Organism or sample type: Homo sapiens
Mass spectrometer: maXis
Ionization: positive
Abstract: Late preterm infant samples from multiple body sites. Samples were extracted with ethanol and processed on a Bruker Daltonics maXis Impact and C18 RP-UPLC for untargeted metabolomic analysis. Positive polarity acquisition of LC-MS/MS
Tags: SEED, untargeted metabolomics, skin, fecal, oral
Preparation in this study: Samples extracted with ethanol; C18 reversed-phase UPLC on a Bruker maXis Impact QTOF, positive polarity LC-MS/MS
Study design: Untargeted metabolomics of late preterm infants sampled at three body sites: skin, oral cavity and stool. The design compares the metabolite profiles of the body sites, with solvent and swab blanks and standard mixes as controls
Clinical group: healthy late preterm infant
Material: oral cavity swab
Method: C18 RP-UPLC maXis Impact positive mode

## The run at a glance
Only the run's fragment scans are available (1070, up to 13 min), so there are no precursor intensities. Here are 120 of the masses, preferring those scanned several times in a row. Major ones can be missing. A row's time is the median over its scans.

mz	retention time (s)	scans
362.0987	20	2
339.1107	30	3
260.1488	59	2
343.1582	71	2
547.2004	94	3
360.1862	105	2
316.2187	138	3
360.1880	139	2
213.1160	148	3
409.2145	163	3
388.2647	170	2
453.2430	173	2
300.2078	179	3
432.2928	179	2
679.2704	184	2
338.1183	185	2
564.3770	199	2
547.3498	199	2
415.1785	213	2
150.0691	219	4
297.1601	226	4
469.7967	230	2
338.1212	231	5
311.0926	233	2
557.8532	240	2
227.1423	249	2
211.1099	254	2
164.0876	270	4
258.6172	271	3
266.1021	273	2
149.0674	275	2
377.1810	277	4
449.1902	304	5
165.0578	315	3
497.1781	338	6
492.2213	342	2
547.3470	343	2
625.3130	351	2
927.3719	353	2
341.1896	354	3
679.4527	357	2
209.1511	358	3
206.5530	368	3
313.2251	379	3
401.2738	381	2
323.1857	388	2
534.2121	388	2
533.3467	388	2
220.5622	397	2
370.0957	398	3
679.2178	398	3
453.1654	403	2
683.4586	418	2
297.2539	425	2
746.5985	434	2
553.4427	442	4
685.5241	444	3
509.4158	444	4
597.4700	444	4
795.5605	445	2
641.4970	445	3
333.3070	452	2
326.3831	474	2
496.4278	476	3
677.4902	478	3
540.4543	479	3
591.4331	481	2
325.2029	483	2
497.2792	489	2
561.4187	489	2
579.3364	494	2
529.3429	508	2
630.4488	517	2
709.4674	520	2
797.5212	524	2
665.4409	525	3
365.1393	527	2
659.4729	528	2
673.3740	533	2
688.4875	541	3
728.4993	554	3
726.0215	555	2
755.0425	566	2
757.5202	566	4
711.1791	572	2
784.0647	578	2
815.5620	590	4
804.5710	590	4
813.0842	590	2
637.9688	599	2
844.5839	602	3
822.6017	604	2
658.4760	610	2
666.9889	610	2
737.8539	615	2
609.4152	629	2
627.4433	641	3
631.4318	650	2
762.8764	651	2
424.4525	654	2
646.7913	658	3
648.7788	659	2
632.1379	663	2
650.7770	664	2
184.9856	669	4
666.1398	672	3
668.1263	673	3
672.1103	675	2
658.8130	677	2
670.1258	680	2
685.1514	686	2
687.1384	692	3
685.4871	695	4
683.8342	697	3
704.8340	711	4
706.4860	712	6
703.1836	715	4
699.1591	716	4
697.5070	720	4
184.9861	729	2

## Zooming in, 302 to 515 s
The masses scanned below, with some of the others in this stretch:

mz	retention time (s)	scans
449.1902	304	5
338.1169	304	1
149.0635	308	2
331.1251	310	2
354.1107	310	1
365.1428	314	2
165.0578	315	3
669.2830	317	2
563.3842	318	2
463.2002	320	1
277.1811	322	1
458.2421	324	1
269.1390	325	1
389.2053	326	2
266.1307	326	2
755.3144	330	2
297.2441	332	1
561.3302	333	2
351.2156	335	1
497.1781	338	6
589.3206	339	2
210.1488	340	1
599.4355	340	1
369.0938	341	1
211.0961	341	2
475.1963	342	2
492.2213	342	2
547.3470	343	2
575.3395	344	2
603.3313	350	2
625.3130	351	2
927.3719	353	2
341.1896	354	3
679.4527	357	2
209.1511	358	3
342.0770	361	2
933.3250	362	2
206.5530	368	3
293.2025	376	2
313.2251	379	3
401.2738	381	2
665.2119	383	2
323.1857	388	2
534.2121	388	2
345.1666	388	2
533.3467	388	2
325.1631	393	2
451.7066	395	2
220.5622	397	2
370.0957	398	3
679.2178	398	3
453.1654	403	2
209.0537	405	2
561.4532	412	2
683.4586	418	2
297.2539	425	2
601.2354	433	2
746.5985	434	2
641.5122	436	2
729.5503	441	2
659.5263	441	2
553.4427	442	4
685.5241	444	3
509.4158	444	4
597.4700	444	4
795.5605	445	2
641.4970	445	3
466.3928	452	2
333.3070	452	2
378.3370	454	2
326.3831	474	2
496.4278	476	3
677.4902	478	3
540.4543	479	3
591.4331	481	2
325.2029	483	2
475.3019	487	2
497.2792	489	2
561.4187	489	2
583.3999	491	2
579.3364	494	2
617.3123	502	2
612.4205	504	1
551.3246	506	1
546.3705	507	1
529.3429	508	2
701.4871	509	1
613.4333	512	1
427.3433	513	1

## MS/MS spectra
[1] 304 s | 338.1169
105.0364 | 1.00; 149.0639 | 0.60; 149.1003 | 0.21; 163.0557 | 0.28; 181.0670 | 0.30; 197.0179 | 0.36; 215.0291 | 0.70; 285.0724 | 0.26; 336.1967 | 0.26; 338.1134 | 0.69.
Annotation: Formula candidates: C16H18F2N3OS+ 0.87. If right, neutral C16H17F2N3OS, [M+H]+.

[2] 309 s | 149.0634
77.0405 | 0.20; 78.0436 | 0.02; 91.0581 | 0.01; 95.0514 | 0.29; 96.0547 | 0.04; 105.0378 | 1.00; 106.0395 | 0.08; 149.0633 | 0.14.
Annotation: Formula candidates: C6H13O2S+ 0.39.

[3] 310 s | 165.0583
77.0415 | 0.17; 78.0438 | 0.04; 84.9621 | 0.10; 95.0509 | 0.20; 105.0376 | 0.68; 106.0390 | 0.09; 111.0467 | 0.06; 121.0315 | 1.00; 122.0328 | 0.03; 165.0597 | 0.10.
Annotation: Losses from the precursor: C2H4O2 to 105.0376. Formula candidates: C6H13O3S+ 0.58. If right, neutral C6H12O3S, [M+H]+. Under C6H13O3S+: assigned ions: 121.0315 C4H9O2S+, 105.0376 C4H9OS+, 95.0509 C6H7O+, 77.0415 C3H9S+.

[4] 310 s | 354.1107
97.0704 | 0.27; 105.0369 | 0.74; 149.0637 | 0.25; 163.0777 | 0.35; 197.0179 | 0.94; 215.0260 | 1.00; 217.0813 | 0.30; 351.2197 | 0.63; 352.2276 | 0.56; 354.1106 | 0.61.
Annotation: Likely metal adduct ion. A better scan would help confirm this.

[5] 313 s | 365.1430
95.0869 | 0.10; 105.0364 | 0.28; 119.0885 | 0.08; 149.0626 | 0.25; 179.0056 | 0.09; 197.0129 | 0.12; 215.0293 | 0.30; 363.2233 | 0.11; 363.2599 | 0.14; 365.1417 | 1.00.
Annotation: Best ion formula, uncertain: C20H23ClN2NaO+. This ion alone may not settle the call.

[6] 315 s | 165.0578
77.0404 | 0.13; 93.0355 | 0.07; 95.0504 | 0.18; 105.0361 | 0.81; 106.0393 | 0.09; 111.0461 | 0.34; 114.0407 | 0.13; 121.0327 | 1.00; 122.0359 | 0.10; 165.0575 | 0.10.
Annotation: Losses from the precursor: C2H4O2 to 105.0361. Formula candidates: C6H13O3S+ 0.64. If right, neutral C6H12O3S, [M+H]+. Under C6H13O3S+: fragments: 121.0327 C4H9O2S+, 111.0461 C6H7O2+, 105.0361 C4H9OS+, 95.0504 C6H7O+.

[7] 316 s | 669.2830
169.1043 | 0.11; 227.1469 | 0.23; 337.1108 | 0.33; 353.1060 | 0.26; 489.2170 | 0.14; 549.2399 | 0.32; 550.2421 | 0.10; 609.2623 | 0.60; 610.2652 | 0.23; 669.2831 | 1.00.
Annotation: Losses from the precursor: C2H4O2 to 609.2623, C6H12O6 to 489.2170.

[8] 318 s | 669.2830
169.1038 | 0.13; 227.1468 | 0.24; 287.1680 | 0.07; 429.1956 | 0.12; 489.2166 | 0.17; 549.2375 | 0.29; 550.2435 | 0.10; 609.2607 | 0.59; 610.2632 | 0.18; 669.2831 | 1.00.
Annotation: Losses from the precursor: C2H4O2 to 609.2607, C6H12O6 to 489.2166.

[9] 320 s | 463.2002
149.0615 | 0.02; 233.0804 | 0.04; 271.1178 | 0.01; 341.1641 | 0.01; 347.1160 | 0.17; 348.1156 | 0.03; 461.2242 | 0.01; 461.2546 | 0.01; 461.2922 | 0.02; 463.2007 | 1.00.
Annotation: Best ion formula, uncertain: C22H32NaO9+. A better scan would help confirm this.

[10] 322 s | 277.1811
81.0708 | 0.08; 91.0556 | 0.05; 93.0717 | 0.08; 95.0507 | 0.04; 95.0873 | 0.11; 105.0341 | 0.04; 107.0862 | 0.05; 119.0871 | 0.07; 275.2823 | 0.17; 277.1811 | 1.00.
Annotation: Composition C17H25O3+; not identified further. A better scan would help confirm this.
Fragment ions:
- 81.0708 = C6H9+
- 91.0556 = C7H7+
- 93.0717 = C7H9+
- 95.0507 = C6H7O+
- 95.0873 = C7H11+
- 105.0341 = C7H5O+
- 107.0862 = C8H11+
- 119.0871 = C9H11+
- 277.1811 = C17H25O3+ (precursor)

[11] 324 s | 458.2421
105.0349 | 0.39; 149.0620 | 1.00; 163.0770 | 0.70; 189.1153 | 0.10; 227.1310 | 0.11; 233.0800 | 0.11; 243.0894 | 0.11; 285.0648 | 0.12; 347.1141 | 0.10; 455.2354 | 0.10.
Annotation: Likely formula C22H32O9 ([M+NH4]+, ion C22H36NO9+). A better scan would help confirm this.
Fragment ions:
- 105.0349 = C7H5O+
- 163.0770 = C10H11O2+
- 233.0800 = C13H13O4+

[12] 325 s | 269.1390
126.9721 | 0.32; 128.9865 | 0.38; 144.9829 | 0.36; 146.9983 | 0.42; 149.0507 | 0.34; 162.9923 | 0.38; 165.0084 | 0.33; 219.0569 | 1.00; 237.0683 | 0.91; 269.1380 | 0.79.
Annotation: Probably not a sample metabolite as such: calcium adduct ion, CaC8H25N2O5+.

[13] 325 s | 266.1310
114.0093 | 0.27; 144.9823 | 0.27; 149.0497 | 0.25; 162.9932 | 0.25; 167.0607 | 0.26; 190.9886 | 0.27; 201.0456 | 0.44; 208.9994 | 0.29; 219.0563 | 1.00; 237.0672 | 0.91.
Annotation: No confident match or formula.

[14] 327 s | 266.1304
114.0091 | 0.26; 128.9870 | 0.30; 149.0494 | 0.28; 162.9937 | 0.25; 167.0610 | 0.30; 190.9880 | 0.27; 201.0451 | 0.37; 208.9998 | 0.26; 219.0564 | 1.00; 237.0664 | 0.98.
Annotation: Unassigned.

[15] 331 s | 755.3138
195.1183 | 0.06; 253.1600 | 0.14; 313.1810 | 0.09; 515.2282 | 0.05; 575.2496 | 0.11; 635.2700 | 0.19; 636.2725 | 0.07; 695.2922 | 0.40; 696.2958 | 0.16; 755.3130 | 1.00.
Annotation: Losses from the precursor: C2H4O2 to 695.2922, C6H12O6 to 575.2496.

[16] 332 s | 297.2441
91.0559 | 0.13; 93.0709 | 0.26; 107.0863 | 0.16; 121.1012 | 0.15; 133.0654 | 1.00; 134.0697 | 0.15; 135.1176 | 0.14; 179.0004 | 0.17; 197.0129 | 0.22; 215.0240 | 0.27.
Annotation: Best ion formula, uncertain: C18H33O3+.
Fragment ions:
- 91.0559 = C7H7+
- 93.0709 = C7H9+
- 107.0863 = C8H11+
- 121.1012 = C9H13+
- 133.0654 = C9H9O+
- 135.1176 = C10H15+

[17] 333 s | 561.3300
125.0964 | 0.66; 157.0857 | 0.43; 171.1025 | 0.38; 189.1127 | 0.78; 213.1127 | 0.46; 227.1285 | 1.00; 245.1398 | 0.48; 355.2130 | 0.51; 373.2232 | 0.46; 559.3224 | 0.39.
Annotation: Best ion formula, uncertain: C28H49O11+.
Fragment ions:
- 125.0964 = C8H13O+
- 157.0857 = C8H13O3+
- 171.1025 = C9H15O3+
- 189.1127 = C9H17O4+
- 213.1127 = C11H17O4+
- 227.1285 = C12H19O4+
- 245.1398 = C12H21O5+
- 355.2130 = C19H31O6+
- 373.2232 = C19H33O7+

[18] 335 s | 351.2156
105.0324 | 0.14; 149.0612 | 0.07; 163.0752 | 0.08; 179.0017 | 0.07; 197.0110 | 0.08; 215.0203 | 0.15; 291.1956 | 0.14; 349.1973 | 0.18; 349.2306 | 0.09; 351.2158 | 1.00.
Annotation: Composition C20H31O5+; not identified further. A better scan would help confirm this.

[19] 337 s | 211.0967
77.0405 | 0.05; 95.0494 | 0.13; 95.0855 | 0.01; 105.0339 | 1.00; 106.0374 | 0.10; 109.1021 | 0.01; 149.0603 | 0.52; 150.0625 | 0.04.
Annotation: [M+H]+ of C11H14O4, probably 2-(2-Hydroxyethoxy)ethyl benzoate, O=C(OCCOCCO)c1ccccc1.
Candidates for C11H14O4 [M+H]+, with the chance of each:
- 2-(2-Hydroxyethoxy)ethyl benzoate, O=C(OCCOCCO)c1ccccc1 0.75
- none of these 0.25
Fragment ions:
- 77.0405 = C6H5+ phenyl
- 95.0494 = C6H7O+
- 105.0339 = C7H5O+ benzoyl
- 149.0603 = C9H9O2+ (*CCOC(=O)c1ccccc1)

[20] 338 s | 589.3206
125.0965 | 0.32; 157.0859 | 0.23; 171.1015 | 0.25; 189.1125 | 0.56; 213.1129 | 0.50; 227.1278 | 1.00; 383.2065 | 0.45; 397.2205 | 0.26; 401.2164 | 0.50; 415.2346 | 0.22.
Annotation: Best ion formula, uncertain: C29H49O12+.
Fragment ions:
- 125.0965 = C8H13O+
- 157.0859 = C8H13O3+
- 171.1015 = C9H15O3+
- 189.1125 = C9H17O4+
- 213.1129 = C11H17O4+
- 227.1278 = C12H19O4+
- 383.2065 = C20H31O7+
- 397.2205 = C21H33O7+
- 401.2164 = C20H33O8+
- 415.2346 = C21H35O8+

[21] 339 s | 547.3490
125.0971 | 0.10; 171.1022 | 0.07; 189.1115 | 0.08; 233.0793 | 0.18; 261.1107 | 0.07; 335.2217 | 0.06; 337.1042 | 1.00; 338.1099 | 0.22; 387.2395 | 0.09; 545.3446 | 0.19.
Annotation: Best ion formula, uncertain: C28H51O10+. A better scan would help confirm this. Much of the strong signal is not assigned to this ion.

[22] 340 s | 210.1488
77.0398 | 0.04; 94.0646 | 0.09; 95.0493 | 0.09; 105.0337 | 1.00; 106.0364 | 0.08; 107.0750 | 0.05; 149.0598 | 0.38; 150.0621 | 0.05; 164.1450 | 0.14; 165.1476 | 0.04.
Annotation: Best ion formula, uncertain: C12H20NO2+.
Fragment ions:
- 77.0398 = C6H5+
- 94.0646 = C6H8N+
- 95.0493 = C6H7O+
- 105.0337 = C7H5O+
- 164.1450 = C11H18N+

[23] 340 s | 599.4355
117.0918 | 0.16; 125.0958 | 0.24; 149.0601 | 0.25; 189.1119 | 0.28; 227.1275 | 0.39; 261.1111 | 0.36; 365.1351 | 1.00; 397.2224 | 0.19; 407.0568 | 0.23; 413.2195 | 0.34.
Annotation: Best ion formula, uncertain: C30H63O11+. A better scan would help confirm this. Much of the strong signal is not assigned to this ion.

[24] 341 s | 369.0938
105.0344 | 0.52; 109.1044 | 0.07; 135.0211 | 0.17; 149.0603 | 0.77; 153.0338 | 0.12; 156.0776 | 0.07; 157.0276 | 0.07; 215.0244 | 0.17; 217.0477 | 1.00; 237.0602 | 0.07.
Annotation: Formula candidates: C15H17N2O9+ 0.54; C12H21N2O9S+ 0.08. If right, neutral C15H16N2O9, [M+H]+. Under C15H17N2O9+: fragments: 237.0602 C8H13O8+, 149.0603 C9H9O2+, 105.0344 C7H5O+.

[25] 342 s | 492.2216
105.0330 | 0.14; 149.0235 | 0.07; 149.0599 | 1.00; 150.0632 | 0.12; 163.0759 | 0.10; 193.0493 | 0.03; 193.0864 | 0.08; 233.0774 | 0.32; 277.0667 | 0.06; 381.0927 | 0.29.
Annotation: Likely formula C25H30O9 ([M+NH4]+, ion C25H34NO9+). Likely class: Benzene and substituted derivatives. This ion alone may not settle the call.
Fragment ions:
- 105.0330 = C7H5O+
- 149.0235 = C8H5O3+
- 149.0599 = C9H9O2+
- 163.0759 = C10H11O2+
- 193.0864 = C11H13O3+

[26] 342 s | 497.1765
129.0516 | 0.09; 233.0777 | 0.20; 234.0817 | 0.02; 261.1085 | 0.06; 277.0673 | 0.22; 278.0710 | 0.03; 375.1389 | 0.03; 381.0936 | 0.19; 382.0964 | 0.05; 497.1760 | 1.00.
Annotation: Appears at about the same time as scan 25, and together they fit one molecule, C25H30O9, as [M+NH4]+ there and [M+Na]+ here. So this ion is probably C25H30NaO9+.
Fragment ions:
- 129.0516 = C4H10NaO3+
- 233.0777 = C11H14NaO4+
- 261.1085 = C13H18NaO4+
- 277.0673 = C12H14NaO6+
- 375.1389 = C18H24NaO7+
- 381.0936 = C19H18NaO7+
- 497.1760 = C25H30NaO9+ (precursor)

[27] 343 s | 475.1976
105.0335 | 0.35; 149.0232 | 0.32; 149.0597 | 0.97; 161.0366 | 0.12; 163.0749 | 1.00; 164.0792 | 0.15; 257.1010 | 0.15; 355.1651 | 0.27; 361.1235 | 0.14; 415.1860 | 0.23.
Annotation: Elutes with scan 25, and together they fit one molecule, C25H30O9, as [M+NH4]+ there and [M+H]+ here. The ion is then C25H31O9+.
Fragment ions:
- 105.0335 = C7H5O+
- 149.0232 = C8H5O3+
- 149.0597 = C9H9O2+
- 163.0749 = C10H11O2+
- 257.1010 = C12H17O6+

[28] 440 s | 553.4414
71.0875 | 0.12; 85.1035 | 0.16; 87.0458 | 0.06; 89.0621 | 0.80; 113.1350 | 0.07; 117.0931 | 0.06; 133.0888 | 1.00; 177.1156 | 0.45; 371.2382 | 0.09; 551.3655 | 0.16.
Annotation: Composition C28H61N2O8+; not identified further. This ion alone may not settle the call.
Fragment ions:
- 71.0875 = C5H11+
- 87.0458 = C4H7O2+
- 371.2382 = C15H35N2O8+

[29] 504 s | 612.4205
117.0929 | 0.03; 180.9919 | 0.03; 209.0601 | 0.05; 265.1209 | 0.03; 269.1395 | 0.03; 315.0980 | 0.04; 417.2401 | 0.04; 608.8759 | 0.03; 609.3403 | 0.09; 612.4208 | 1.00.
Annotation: Fragments with one fitting formula: 117.0929 C6H13O2+.

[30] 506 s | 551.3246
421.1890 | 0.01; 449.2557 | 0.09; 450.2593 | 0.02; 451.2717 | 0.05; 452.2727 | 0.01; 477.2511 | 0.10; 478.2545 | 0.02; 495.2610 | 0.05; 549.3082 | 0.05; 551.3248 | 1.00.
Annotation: Likely formula C33H43FN2O4 ([M+H]+, ion C33H44FN2O4+). A better scan would help confirm this.
Candidates for C33H43FN2O4 [M+H]+, with the chance of each:
- Cc1nc2c(cc(C3CCC(C)(C)CC3)n2C)c(-c2cc(F)c3c(c2C)CCCO3)c1C(OC(C)(C)C)C(=O)O 0.27
- none of these 0.73
Fragment ions:
- 421.1890 = C25H26FN2O3+
- 477.2511 = C29H34FN2O3+
- 495.2610 = C29H36FN2O4+
- 551.3248 = C33H44FN2O4+ (precursor)

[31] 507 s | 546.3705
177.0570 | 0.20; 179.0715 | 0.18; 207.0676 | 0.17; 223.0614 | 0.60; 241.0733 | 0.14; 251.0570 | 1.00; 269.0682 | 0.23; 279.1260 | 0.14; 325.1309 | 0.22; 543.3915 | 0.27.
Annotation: Best ion formula, uncertain: C28H52NO9+. A better scan would help confirm this.
Fragment ions:
- 179.0715 = C10H11O3+
- 223.0614 = C11H11O5+
- 251.0570 = C12H11O6+
- 269.0682 = C12H13O7+

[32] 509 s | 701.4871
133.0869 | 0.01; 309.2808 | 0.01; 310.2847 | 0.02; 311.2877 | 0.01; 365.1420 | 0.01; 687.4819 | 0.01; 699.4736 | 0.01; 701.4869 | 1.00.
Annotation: Tentatively CCCCCCCCC=CCCCCCCCC(=O)OCCOCCOCCOCCOCCOCCOCCOCCOCCO or a related isomer (C36H70O11, [M+Na]+). A better scan would help confirm this.
Fragment ions:
- 133.0869 = C6H13O3+
- 309.2808 = C20H37O2+
- 701.4869 = C36H70NaO11+ (precursor)

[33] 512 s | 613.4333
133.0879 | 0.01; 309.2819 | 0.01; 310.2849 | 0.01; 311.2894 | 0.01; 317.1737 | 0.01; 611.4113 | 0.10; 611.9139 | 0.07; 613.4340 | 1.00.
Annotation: Best ion formula, uncertain: C32H62NaO9+. This ion alone may not settle the call.

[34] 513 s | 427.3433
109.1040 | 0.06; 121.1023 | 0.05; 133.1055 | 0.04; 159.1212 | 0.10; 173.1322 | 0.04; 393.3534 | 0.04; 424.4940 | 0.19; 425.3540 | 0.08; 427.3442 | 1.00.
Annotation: Losses from the precursor: H2S to 393.3534. Fragments with one fitting formula: 121.1023 C9H13+.

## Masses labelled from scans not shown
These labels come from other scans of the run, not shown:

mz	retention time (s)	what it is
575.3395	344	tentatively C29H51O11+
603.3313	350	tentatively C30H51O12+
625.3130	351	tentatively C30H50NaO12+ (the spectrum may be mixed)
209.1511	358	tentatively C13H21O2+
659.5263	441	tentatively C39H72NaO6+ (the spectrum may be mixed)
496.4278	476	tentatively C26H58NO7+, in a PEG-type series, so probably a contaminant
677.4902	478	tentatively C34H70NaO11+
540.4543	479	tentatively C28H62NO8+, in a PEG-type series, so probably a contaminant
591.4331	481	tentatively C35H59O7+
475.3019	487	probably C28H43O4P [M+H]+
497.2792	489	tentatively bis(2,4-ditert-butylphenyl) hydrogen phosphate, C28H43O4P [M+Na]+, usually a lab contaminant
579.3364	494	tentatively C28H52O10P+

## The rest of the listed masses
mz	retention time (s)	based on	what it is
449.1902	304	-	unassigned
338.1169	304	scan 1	unassigned
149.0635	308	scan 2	unassigned
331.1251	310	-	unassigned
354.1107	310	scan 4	probably a metal adduct ion
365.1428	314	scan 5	tentatively C20H23ClN2NaO+
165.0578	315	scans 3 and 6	unassigned
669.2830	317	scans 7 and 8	unassigned
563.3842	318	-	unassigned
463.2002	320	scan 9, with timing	probably [M+Na]+ of the molecule that gives 458.2421 (C22H32O9)
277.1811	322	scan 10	probably C17H25O3+
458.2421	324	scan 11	probably C22H32O9 [M+NH4]+
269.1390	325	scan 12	probably a calcium adduct ion
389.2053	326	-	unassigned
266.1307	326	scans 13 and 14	unassigned
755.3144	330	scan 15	unassigned
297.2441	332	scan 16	tentatively C18H33O3+
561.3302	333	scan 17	tentatively C28H49O11+
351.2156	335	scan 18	probably C20H31O5+
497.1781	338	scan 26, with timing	probably [M+Na]+ of the molecule that gives 475.1963 (C25H30O9)
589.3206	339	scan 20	tentatively C29H49O12+
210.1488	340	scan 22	tentatively C12H20NO2+
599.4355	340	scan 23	tentatively C30H63O11+ (the spectrum may be mixed)
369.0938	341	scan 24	unassigned
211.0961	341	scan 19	likely 2-(2-Hydroxyethoxy)ethyl benzoate, C11H14O4 [M+H]+, usually a lab contaminant
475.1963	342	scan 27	probably C25H30O9 [M+H]+
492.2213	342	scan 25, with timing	probably [M+NH4]+ of the molecule that gives 475.1963 (C25H30O9)
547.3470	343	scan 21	tentatively C28H51O10+ (the spectrum may be mixed)
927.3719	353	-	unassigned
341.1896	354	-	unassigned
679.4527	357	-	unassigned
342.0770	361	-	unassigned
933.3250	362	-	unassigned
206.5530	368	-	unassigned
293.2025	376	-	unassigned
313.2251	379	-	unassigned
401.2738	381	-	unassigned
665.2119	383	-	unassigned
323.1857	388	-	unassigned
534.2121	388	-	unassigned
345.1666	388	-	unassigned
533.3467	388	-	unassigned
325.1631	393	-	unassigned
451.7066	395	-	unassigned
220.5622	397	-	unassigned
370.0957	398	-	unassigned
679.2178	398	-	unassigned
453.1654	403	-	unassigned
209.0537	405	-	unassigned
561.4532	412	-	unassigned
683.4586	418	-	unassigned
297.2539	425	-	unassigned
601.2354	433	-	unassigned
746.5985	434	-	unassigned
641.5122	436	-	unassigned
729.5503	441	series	likely a PEG-type polymer or detergent, in a series with steps of C2H4O
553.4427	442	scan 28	probably C28H61N2O8+
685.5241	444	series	likely a PEG-type polymer or detergent, in a series with steps of C2H4O
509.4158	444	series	likely a PEG-type polymer or detergent, in a series with steps of C2H4O
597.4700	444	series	likely a PEG-type polymer or detergent, in a series with steps of C2H4O
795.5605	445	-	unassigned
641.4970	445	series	likely a PEG-type polymer or detergent, in a series with steps of C2H4O
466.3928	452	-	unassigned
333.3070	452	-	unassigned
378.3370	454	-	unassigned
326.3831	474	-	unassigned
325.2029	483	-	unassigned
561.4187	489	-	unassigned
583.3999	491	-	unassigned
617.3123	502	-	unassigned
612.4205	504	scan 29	unassigned
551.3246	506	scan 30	probably C33H43FN2O4 [M+H]+
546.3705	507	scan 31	tentatively C28H52NO9+
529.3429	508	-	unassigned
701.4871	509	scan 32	tentatively CCCCCCCCC=CCCCCCCCC(=O)OCCOCCOCCOCCOCCOCCOCCOCCOCCO or an isomer, C36H70O11 [M+Na]+, usually a lab contaminant
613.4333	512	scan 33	tentatively C32H62NaO9+
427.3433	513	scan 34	unassigned

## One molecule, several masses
- At 324 s, 2 masses probably come from one molecule, C22H32O9: 458.2421 [M+NH4]+ and 463.2002 [M+Na]+.
- At 342 s, 3 masses probably come from one molecule, C25H30O9: 475.1963 [M+H]+, 497.1781 [M+Na]+ and 492.2213 [M+NH4]+.